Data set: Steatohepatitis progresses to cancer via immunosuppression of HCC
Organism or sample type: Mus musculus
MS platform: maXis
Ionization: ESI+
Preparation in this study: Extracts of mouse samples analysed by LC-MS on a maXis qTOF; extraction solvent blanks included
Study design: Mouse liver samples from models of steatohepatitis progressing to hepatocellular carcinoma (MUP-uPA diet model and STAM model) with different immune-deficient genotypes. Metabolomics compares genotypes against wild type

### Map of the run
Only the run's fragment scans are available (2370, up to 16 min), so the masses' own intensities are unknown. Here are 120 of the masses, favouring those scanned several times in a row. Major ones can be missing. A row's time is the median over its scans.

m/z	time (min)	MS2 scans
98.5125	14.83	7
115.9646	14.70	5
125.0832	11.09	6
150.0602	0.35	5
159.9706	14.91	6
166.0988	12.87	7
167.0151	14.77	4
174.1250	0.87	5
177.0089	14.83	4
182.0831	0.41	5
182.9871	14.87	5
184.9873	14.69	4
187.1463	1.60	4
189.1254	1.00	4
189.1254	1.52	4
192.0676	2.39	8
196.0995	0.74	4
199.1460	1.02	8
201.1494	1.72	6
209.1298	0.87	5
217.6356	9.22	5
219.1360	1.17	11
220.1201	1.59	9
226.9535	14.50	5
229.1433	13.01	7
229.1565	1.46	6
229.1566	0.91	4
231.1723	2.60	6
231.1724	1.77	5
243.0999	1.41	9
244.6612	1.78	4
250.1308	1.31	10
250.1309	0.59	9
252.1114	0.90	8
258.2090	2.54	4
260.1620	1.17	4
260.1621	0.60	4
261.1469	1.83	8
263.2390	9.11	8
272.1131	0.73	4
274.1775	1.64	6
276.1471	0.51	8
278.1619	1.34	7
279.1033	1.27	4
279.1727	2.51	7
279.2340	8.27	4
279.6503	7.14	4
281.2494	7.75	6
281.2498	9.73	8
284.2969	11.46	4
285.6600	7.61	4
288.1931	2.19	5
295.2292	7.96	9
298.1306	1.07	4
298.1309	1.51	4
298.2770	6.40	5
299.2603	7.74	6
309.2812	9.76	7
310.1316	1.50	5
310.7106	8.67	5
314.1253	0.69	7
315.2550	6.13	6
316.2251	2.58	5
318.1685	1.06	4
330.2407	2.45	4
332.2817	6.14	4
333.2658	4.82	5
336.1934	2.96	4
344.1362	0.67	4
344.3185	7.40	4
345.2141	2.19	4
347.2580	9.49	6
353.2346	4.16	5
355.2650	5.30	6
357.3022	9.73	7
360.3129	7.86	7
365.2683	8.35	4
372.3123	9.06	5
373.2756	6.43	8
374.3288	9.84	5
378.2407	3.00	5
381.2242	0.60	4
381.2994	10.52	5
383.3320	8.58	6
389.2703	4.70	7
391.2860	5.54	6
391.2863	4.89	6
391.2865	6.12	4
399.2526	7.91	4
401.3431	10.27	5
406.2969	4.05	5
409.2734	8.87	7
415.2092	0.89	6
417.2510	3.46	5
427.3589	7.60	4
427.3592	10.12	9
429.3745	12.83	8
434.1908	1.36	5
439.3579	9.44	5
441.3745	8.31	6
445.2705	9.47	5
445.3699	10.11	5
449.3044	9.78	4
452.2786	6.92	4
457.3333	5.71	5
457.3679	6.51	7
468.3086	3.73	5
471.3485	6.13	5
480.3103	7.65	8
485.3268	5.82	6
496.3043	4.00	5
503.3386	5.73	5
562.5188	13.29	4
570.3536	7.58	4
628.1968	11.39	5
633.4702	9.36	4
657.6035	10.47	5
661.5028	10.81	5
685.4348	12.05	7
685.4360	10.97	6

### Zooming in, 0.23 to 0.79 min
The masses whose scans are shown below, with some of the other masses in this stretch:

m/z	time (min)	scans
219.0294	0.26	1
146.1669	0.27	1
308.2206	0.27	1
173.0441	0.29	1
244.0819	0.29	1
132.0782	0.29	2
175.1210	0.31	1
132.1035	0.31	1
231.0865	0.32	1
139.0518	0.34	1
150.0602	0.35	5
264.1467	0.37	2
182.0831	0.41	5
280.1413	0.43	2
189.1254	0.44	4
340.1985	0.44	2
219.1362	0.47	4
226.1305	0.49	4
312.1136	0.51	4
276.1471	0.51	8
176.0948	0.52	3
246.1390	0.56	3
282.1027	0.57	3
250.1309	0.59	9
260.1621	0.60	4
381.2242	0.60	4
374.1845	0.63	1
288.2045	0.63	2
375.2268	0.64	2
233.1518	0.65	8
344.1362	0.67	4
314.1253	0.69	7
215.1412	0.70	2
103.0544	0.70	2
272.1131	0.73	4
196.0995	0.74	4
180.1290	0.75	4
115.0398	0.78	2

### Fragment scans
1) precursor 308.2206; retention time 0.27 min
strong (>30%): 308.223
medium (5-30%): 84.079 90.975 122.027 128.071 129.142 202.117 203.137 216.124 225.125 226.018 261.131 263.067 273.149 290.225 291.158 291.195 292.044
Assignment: Mass differences fit NH3 to 291.195.

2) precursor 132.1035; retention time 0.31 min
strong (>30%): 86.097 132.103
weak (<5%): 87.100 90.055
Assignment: Ion C6H14NO2+, likely [M+H]+ of C6H13NO2; structure open. (p = 0.99).
Annotated peaks: m/z 86.097 C5H12N+ (CH2O2 lost) | m/z 132.103 C6H14NO2+ (precursor)

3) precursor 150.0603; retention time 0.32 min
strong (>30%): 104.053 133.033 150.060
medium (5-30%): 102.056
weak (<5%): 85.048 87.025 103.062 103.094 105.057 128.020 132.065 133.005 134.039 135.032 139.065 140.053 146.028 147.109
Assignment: C5H11NO2S, seen as [M+H]+; assigned to Methionine, CSCCC(N)C(=O)O. (p = 0.91). Class: Carboxylic acids and derivatives.
Annotated peaks: m/z 102.056 C4H8NO2+ (CH4S lost) | m/z 104.053 C4H10NS+ (CH2O2 lost) | m/z 133.033 C5H9O2S+ (NH3 lost) | m/z 150.060 C5H12NO2S+ (precursor)
Possible structures for C5H11NO2S [M+H]+ (probability): Methionine, CSCCC(N)C(=O)O (0.91) | other (0.09)

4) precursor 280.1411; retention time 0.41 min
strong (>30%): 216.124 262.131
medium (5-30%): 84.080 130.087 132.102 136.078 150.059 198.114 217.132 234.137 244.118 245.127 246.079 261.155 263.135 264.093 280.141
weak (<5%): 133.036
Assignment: Ion C11H22NO7+, likely [M+H]+ of C11H21NO7; structure open. (p = 0.96).
Annotated peaks: m/z 84.080 C5H10N+ (C6H12O7 lost) | m/z 130.087 C6H12NO2+ (C5H10O5 lost) | m/z 132.102 C6H14NO2+ (C5H8O5 lost) | m/z 198.114 C10H16NO3+ | m/z 216.124 C10H18NO4+ (CH2O2 + H2O lost) | m/z 234.137 C10H20NO5+ (CH2O2 lost) | m/z 244.118 C11H18NO5+ (2 H2O lost) | m/z 262.131 C11H20NO6+ (H2O lost) | m/z 280.141 C11H22NO7+ (precursor)
Possible structures for C11H21NO7 [M+H]+ (probability): N-(1-Deoxy-1-fructosyl)valine, CC(C)C(NCC1(O)OC(CO)C(O)C1O)C(=O)O (0.23) | CC(C)C(NCC(=O)C(O)C(O)C(O)CO)C(=O)O (0.12) | N-(1-deoxy-fructopyranos-1-yl)-valine betaine, CC(C)C(NCC1(O)OCC(O)C(O)C1O)C(=O)O (0.09) | CC(C)C(NC(C=O)C(O)C(O)C(O)CO)C(=O)O (0.07) | other (0.49)

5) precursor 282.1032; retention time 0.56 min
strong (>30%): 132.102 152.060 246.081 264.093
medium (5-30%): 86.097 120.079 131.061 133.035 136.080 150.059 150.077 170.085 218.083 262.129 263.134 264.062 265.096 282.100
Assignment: Mass differences fit H2O to 264.093, 2 H2O to 246.081, C5H8O4 to 150.059. By mass alone: 86.097 C5H12N+. Commonly read as 86.097 (leucine or isoleucine immonium), though other structures fit.

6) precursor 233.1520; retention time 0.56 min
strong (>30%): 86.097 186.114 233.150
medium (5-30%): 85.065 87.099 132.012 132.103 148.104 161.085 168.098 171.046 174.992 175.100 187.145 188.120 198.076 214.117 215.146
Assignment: Ion C10H21N2O4+, likely [M+H]+ of C10H20N2O4; structure open. A better scan would help confirm this. (p = 0.75).
Annotated peaks: m/z 85.065 C5H9O+ (C5H12N2O3 lost) | m/z 86.097 C5H12N+ (C5H9NO4 lost) | m/z 132.103 C6H14NO2+ (C4H7NO2 lost) | m/z 186.114 C9H16NO3+ (CH5NO lost) | m/z 187.145 C9H19N2O2+ (CH2O2 lost) | m/z 233.150 C10H21N2O4+ (precursor)

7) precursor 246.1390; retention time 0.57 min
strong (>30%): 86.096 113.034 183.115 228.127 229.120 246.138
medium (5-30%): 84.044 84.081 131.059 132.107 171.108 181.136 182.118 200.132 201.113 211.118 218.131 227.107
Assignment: Mass differences fit H2O to 228.127, C2H5NO2 to 171.108. By mass alone: 84.081 C5H10N+. Commonly read as 84.081 (lysine or pipecolate immonium), though other structures fit.

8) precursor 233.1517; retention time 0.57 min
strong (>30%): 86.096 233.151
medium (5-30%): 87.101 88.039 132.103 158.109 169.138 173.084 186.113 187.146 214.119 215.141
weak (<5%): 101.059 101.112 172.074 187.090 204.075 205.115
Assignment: Best ion formula, uncertain: C10H21N2O4+. (p = 0.59).
Annotated peaks: m/z 86.096 C5H12N+ (C5H9NO4 lost) | m/z 88.039 C3H6NO2+ (C7H15NO2 lost) | m/z 101.059 C5H9O2+ (C5H12N2O2 lost) | m/z 132.103 C6H14NO2+ (C4H7NO2 lost) | m/z 186.113 C9H16NO3+ (CH5NO lost) | m/z 187.146 C9H19N2O2+ (CH2O2 lost) | m/z 215.141 C10H19N2O3+ (H2O lost) | m/z 233.151 C10H21N2O4+ (precursor)

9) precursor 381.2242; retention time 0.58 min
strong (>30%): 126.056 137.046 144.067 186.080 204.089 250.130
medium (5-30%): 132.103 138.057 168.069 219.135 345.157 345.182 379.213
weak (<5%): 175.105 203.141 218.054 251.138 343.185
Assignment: Tentative formulas, best first: C16H33N2O8+ 0.13.

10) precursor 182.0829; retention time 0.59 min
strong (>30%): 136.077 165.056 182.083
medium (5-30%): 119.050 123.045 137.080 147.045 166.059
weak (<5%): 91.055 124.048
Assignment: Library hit: Tyrosine; C9H11NO3; [M+H]+; NC(Cc1ccc(O)cc1)C(=O)O. A positional isomer or stereoisomer could give the same spectrum.
Annotated peaks: m/z 119.050 C8H7O+ (CH5NO2 lost) | m/z 123.045 C7H7O2+ (C2H5NO lost) | m/z 136.077 C8H10NO+ (CH2O2 lost) | m/z 147.045 C9H7O2+ (H2O + NH3 lost) | m/z 165.056 C9H9O3+ (NH3 lost) | m/z 182.083 C9H12NO3+ (precursor)

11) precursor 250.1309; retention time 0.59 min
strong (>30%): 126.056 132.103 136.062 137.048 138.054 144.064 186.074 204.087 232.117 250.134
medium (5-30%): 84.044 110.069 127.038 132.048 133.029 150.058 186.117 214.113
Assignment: [M+H]+ of C10H19NO6; best candidate, uncertain: CCOC1OC(CO)C(O)C(O)C1NC(C)=O. (p = 0.60).
Annotated peaks: m/z 84.044 C4H6NO+ (C6H14O5 lost) | m/z 126.056 C6H8NO2+ | m/z 127.038 C6H7O3+ | m/z 132.103 C6H14NO2+ (C4H6O4 lost) | m/z 133.029 C8H5O2+ | m/z 136.062 C4H10NO4+ (C6H10O2 lost) | m/z 138.054 C7H8NO2+ | m/z 204.087 C8H14NO5+ (C2H6O lost) | m/z 232.117 C10H18NO5+ (H2O lost)
Possible structures for C10H19NO6 [M+H]+ (probability): CCOC1OC(CO)C(O)C(O)C1NC(C)=O (0.60) | COC1OC(CO)C(O)C(OC)C1NC(C)=O (0.04) | other (0.36)

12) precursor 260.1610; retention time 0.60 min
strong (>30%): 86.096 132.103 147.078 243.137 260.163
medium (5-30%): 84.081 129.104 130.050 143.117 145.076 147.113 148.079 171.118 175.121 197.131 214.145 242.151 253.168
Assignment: Ion C11H22N3O4+, likely [M+H]+ of C11H21N3O4; structure open. (p = 0.99).
Annotated peaks: m/z 84.081 C5H10N+ (C6H12N2O4 lost) | m/z 86.096 C5H12N+ (C6H10N2O4 lost) | m/z 129.104 C6H13N2O+ (C5H9NO3 lost) | m/z 130.050 C5H8NO3+ (C6H14N2O lost) | m/z 132.103 C6H14NO2+ (C5H8N2O2 lost) | m/z 143.117 C7H15N2O+ (C4H7NO3 lost) | m/z 145.076 C9H9N2+ | m/z 147.078 C5H11N2O3+ (C6H11NO lost) | m/z 147.113 C6H15N2O2+ (C5H7NO2 lost) | m/z 197.131 C10H17N2O2+ (CH5NO2 lost) | m/z 242.151 C11H20N3O3+ (H2O lost) | m/z 243.137 C11H19N2O4+ (NH3 lost) | m/z 260.163 C11H22N3O4+ (precursor)

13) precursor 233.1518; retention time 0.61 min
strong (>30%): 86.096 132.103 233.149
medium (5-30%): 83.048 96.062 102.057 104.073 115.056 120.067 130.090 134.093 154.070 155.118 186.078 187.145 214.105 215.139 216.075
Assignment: Ion C10H21N2O4+, likely [M+H]+ of C10H20N2O4; structure open. (p = 0.82). Class: Carboxylic acids and derivatives.
Annotated peaks: m/z 86.096 C5H12N+ (C5H9NO4 lost) | m/z 102.057 C4H8NO2+ (C6H13NO2 lost) | m/z 104.073 C4H10NO2+ (C6H11NO2 lost) | m/z 115.056 C9H7+ | m/z 120.067 C4H10NO3+ (C6H11NO lost) | m/z 132.103 C6H14NO2+ (C4H7NO2 lost) | m/z 155.118 C8H15N2O+ (C2H6O3 lost) | m/z 187.145 C9H19N2O2+ (CH2O2 lost) | m/z 215.139 C10H19N2O3+ (H2O lost) | m/z 233.149 C10H21N2O4+ (precursor)

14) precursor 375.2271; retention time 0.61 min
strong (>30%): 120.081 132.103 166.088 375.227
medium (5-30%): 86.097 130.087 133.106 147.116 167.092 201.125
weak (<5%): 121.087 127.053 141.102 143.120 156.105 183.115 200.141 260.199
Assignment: Best ion formula, uncertain: C21H31N2O4+. A better scan would help confirm this. (p = 0.74).
Annotated peaks: m/z 86.097 C5H12N+ | m/z 120.081 C8H10N+ | m/z 130.087 C6H12NO2+ | m/z 132.103 C6H14NO2+ | m/z 147.116 C11H15+ | m/z 166.088 C9H12NO2+ | m/z 183.115 C9H15N2O2+ (C12H16O2 lost) | m/z 201.125 C9H17N2O3+ (C12H14O lost) | m/z 375.227 C21H31N2O4+ (precursor)

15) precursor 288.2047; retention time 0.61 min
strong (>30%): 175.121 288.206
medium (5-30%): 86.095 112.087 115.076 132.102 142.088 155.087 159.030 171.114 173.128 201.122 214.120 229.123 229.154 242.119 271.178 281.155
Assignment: Ion C12H26N5O3+, likely [M+H]+ of C12H25N5O3; structure open. (p = 0.89). Class: Carboxylic acids and derivatives. A better scan would help confirm this.
Annotated peaks: m/z 86.095 C5H12N+ | m/z 112.087 C5H10N3+ (C7H16N2O3 lost) | m/z 115.076 C6H11O2+ (C6H15N5O lost) | m/z 132.102 C6H14NO2+ (C6H12N4O lost) | m/z 142.088 C7H12NO2+ (C5H14N4O lost) | m/z 171.114 C8H15N2O2+ (C4H11N3O lost) | m/z 214.120 C9H16N3O3+ (C3H10N2 lost) | m/z 271.178 C12H23N4O3+ (NH3 lost) | m/z 288.206 C12H26N5O3+ (precursor)

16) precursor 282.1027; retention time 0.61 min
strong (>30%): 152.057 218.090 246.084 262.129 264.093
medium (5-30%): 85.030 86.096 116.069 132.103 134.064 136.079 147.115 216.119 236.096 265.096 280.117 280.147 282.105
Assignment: Mass differences fit H2O to 264.093, CH2O2 to 236.096. By mass alone: 86.096 C5H12N+, 85.030 C4H5O2+.

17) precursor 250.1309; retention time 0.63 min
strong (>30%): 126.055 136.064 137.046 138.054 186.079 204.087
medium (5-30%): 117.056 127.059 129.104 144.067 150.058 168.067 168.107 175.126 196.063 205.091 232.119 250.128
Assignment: The ion is C10H20NO6+. (p = 0.95). Class: Organooxygen compounds.
Annotated peaks: m/z 117.056 C5H9O3+ (C5H11NO3 lost) | m/z 126.055 C6H8NO2+ | m/z 137.046 C4H9O5+ (C6H11NO lost) | m/z 138.054 C7H8NO2+ | m/z 144.067 C6H10NO3+ (C4H10O3 lost) | m/z 168.067 C8H10NO3+ | m/z 204.087 C8H14NO5+ (C2H6O lost) | m/z 232.119 C10H18NO5+ (H2O lost) | m/z 250.128 C10H20NO6+ (precursor)

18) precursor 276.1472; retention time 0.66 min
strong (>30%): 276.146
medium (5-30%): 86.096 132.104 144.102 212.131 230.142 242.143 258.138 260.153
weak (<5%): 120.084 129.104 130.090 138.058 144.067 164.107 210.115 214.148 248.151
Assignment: Best ion formula, uncertain: C12H22NO6+. A better scan would help confirm this.

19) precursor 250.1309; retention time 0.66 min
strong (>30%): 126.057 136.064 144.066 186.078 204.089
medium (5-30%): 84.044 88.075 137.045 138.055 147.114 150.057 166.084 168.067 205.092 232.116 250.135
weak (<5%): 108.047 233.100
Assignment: [M+H]+ of C10H19NO6; best candidate, uncertain: CCOC1OC(CO)C(O)C(O)C1NC(C)=O. (p = 0.63).
Annotated peaks: m/z 84.044 C4H6NO+ (C6H14O5 lost) | m/z 88.075 C4H10NO+ (C6H10O5 lost) | m/z 126.057 C6H8NO2+ | m/z 137.045 C4H9O5+ (C6H11NO lost) | m/z 138.055 C7H8NO2+ | m/z 144.066 C6H10NO3+ (C4H10O3 lost) | m/z 150.057 C8H8NO2+ | m/z 168.067 C8H10NO3+ | m/z 186.078 C8H12NO4+ | m/z 204.089 C8H14NO5+ (C2H6O lost)
Possible structures for C10H19NO6 [M+H]+ (probability): CCOC1OC(CO)C(O)C(O)C1NC(C)=O (0.63) | COC1OC(CO)C(O)C(OC)C1NC(C)=O (0.04) | other (0.33)

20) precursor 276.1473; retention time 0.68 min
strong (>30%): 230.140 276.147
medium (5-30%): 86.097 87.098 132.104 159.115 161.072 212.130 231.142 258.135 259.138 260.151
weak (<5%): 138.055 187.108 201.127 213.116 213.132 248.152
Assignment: Best ion formula, uncertain: C12H22NO6+. A better scan would help confirm this. (p = 0.75).
Annotated peaks: m/z 86.097 C5H12N+ (C7H10O6 lost) | m/z 138.055 C7H8NO2+ | m/z 212.130 C11H18NO3+ (CH2O2 + H2O lost) | m/z 230.140 C11H20NO4+ (CH2O2 lost) | m/z 248.152 C11H22NO5+ (CO lost) | m/z 258.135 C12H20NO5+ (H2O lost) | m/z 276.147 C12H22NO6+ (precursor)

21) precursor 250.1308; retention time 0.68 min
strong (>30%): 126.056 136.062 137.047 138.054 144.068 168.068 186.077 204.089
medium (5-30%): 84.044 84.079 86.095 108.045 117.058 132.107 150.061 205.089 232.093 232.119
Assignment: [M+H]+ of C10H19NO6; best candidate, uncertain: CCOC1OC(CO)C(O)C(O)C1NC(C)=O. (p = 0.62).
Annotated peaks: m/z 84.044 C4H6NO+ (C6H14O5 lost) | m/z 84.079 C5H10N+ (C5H10O6 lost) | m/z 86.095 C5H12N+ (C5H8O6 lost) | m/z 108.045 C6H6NO+ | m/z 126.056 C6H8NO2+ | m/z 136.062 C4H10NO4+ (C6H10O2 lost) | m/z 144.068 C6H10NO3+ (C4H10O3 lost) | m/z 186.077 C8H12NO4+ | m/z 204.089 C8H14NO5+ (C2H6O lost) | m/z 232.119 C10H18NO5+ (H2O lost)
Possible structures for C10H19NO6 [M+H]+ (probability): CCOC1OC(CO)C(O)C(O)C1NC(C)=O (0.62) | COC1OC(CO)C(O)C(OC)C1NC(C)=O (0.04) | other (0.34)

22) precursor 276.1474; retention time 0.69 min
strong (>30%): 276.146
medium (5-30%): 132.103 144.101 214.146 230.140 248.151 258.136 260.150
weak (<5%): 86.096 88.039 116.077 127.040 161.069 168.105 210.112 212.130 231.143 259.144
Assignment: Best ion formula, uncertain: C12H22NO6+. A better scan would help confirm this. (p = 0.70).
Annotated peaks: m/z 86.096 C5H12N+ (C7H10O6 lost) | m/z 88.039 C3H6NO2+ (C9H16O4 lost) | m/z 127.040 C6H7O3+ (C6H15NO3 lost) | m/z 132.103 C6H14NO2+ (C6H8O4 lost) | m/z 210.112 C11H16NO3+ | m/z 212.130 C11H18NO3+ (CH2O2 + H2O lost) | m/z 214.146 C11H20NO3+ (CH2O3 lost) | m/z 230.140 C11H20NO4+ (CH2O2 lost) | m/z 248.151 C11H22NO5+ (CO lost) | m/z 258.136 C12H20NO5+ (H2O lost) | m/z 276.146 C12H22NO6+ (precursor)

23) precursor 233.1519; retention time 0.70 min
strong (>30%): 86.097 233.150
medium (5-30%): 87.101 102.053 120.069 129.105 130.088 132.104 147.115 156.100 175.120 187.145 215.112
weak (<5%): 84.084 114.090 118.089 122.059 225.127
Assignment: Ion C10H21N2O4+, likely [M+H]+ of C10H20N2O4; structure open. (p = 0.81). Class: Carboxylic acids and derivatives.
Annotated peaks: m/z 86.097 C5H12N+ (C5H9NO4 lost) | m/z 122.059 C7H8NO+ | m/z 130.088 C6H12NO2+ (C4H9NO2 lost) | m/z 132.104 C6H14NO2+ (C4H7NO2 lost) | m/z 187.145 C9H19N2O2+ (CH2O2 lost) | m/z 233.150 C10H21N2O4+ (precursor)

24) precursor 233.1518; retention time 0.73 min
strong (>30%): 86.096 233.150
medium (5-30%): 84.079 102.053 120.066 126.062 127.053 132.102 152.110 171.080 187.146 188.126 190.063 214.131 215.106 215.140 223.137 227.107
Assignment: Ion C10H21N2O4+, likely [M+H]+ of C10H20N2O4; structure open. (p = 0.80).
Annotated peaks: m/z 86.096 C5H12N+ (C5H9NO4 lost) | m/z 120.066 C4H10NO3+ (C6H11NO lost) | m/z 132.102 C6H14NO2+ (C4H7NO2 lost) | m/z 187.146 C9H19N2O2+ (CH2O2 lost) | m/z 215.140 C10H19N2O3+ (H2O lost) | m/z 233.150 C10H21N2O4+ (precursor)

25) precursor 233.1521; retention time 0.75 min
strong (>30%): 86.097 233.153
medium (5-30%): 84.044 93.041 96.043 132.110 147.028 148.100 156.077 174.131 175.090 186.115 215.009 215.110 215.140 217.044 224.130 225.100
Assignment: Ion C10H21N2O4+, likely [M+H]+ of C10H20N2O4; structure open. A better scan would help confirm this. (p = 0.78).
Annotated peaks: m/z 84.044 C4H6NO+ (C6H15NO3 lost) | m/z 86.097 C5H12N+ (C5H9NO4 lost) | m/z 186.115 C9H16NO3+ (CH5NO lost) | m/z 215.140 C10H19N2O3+ (H2O lost) | m/z 233.153 C10H21N2O4+ (precursor)

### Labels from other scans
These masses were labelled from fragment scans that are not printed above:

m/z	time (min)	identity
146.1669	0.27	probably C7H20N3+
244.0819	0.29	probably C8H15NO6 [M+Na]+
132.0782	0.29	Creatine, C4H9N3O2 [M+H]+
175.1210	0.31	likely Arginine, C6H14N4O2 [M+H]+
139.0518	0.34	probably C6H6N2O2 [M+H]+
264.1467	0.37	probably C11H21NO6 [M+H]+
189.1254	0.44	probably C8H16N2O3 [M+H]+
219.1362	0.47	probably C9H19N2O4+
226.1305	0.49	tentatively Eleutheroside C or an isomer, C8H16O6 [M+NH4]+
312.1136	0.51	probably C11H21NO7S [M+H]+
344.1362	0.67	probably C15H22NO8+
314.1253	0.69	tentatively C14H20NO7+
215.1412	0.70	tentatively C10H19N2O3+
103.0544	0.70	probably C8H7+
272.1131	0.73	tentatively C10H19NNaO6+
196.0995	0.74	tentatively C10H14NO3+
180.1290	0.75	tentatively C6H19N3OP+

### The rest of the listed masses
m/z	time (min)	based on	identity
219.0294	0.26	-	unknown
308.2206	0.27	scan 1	unknown
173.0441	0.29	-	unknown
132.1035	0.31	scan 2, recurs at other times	probably C6H13NO2 [M+H]+ (perhaps background, or a peak's tail)
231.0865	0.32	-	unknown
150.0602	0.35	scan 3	Methionine, C5H11NO2S [M+H]+
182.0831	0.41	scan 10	putatively Tyrosine, C9H11NO3 [M+H]+
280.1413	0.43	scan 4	probably C11H21NO7 [M+H]+
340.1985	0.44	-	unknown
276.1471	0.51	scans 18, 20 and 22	tentatively C12H22NO6+
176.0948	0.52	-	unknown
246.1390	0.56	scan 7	unknown
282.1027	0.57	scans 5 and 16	unknown
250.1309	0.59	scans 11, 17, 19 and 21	tentatively CCOC1OC(CO)C(O)C(O)C1NC(C)=O, C10H19NO6 [M+H]+
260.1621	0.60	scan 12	probably C11H21N3O4 [M+H]+
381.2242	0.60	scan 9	unknown
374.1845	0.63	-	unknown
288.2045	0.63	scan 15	probably C12H25N5O3 [M+H]+
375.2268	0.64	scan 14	tentatively C21H31N2O4+
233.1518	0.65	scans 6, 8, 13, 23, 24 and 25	probably C10H20N2O4 [M+H]+
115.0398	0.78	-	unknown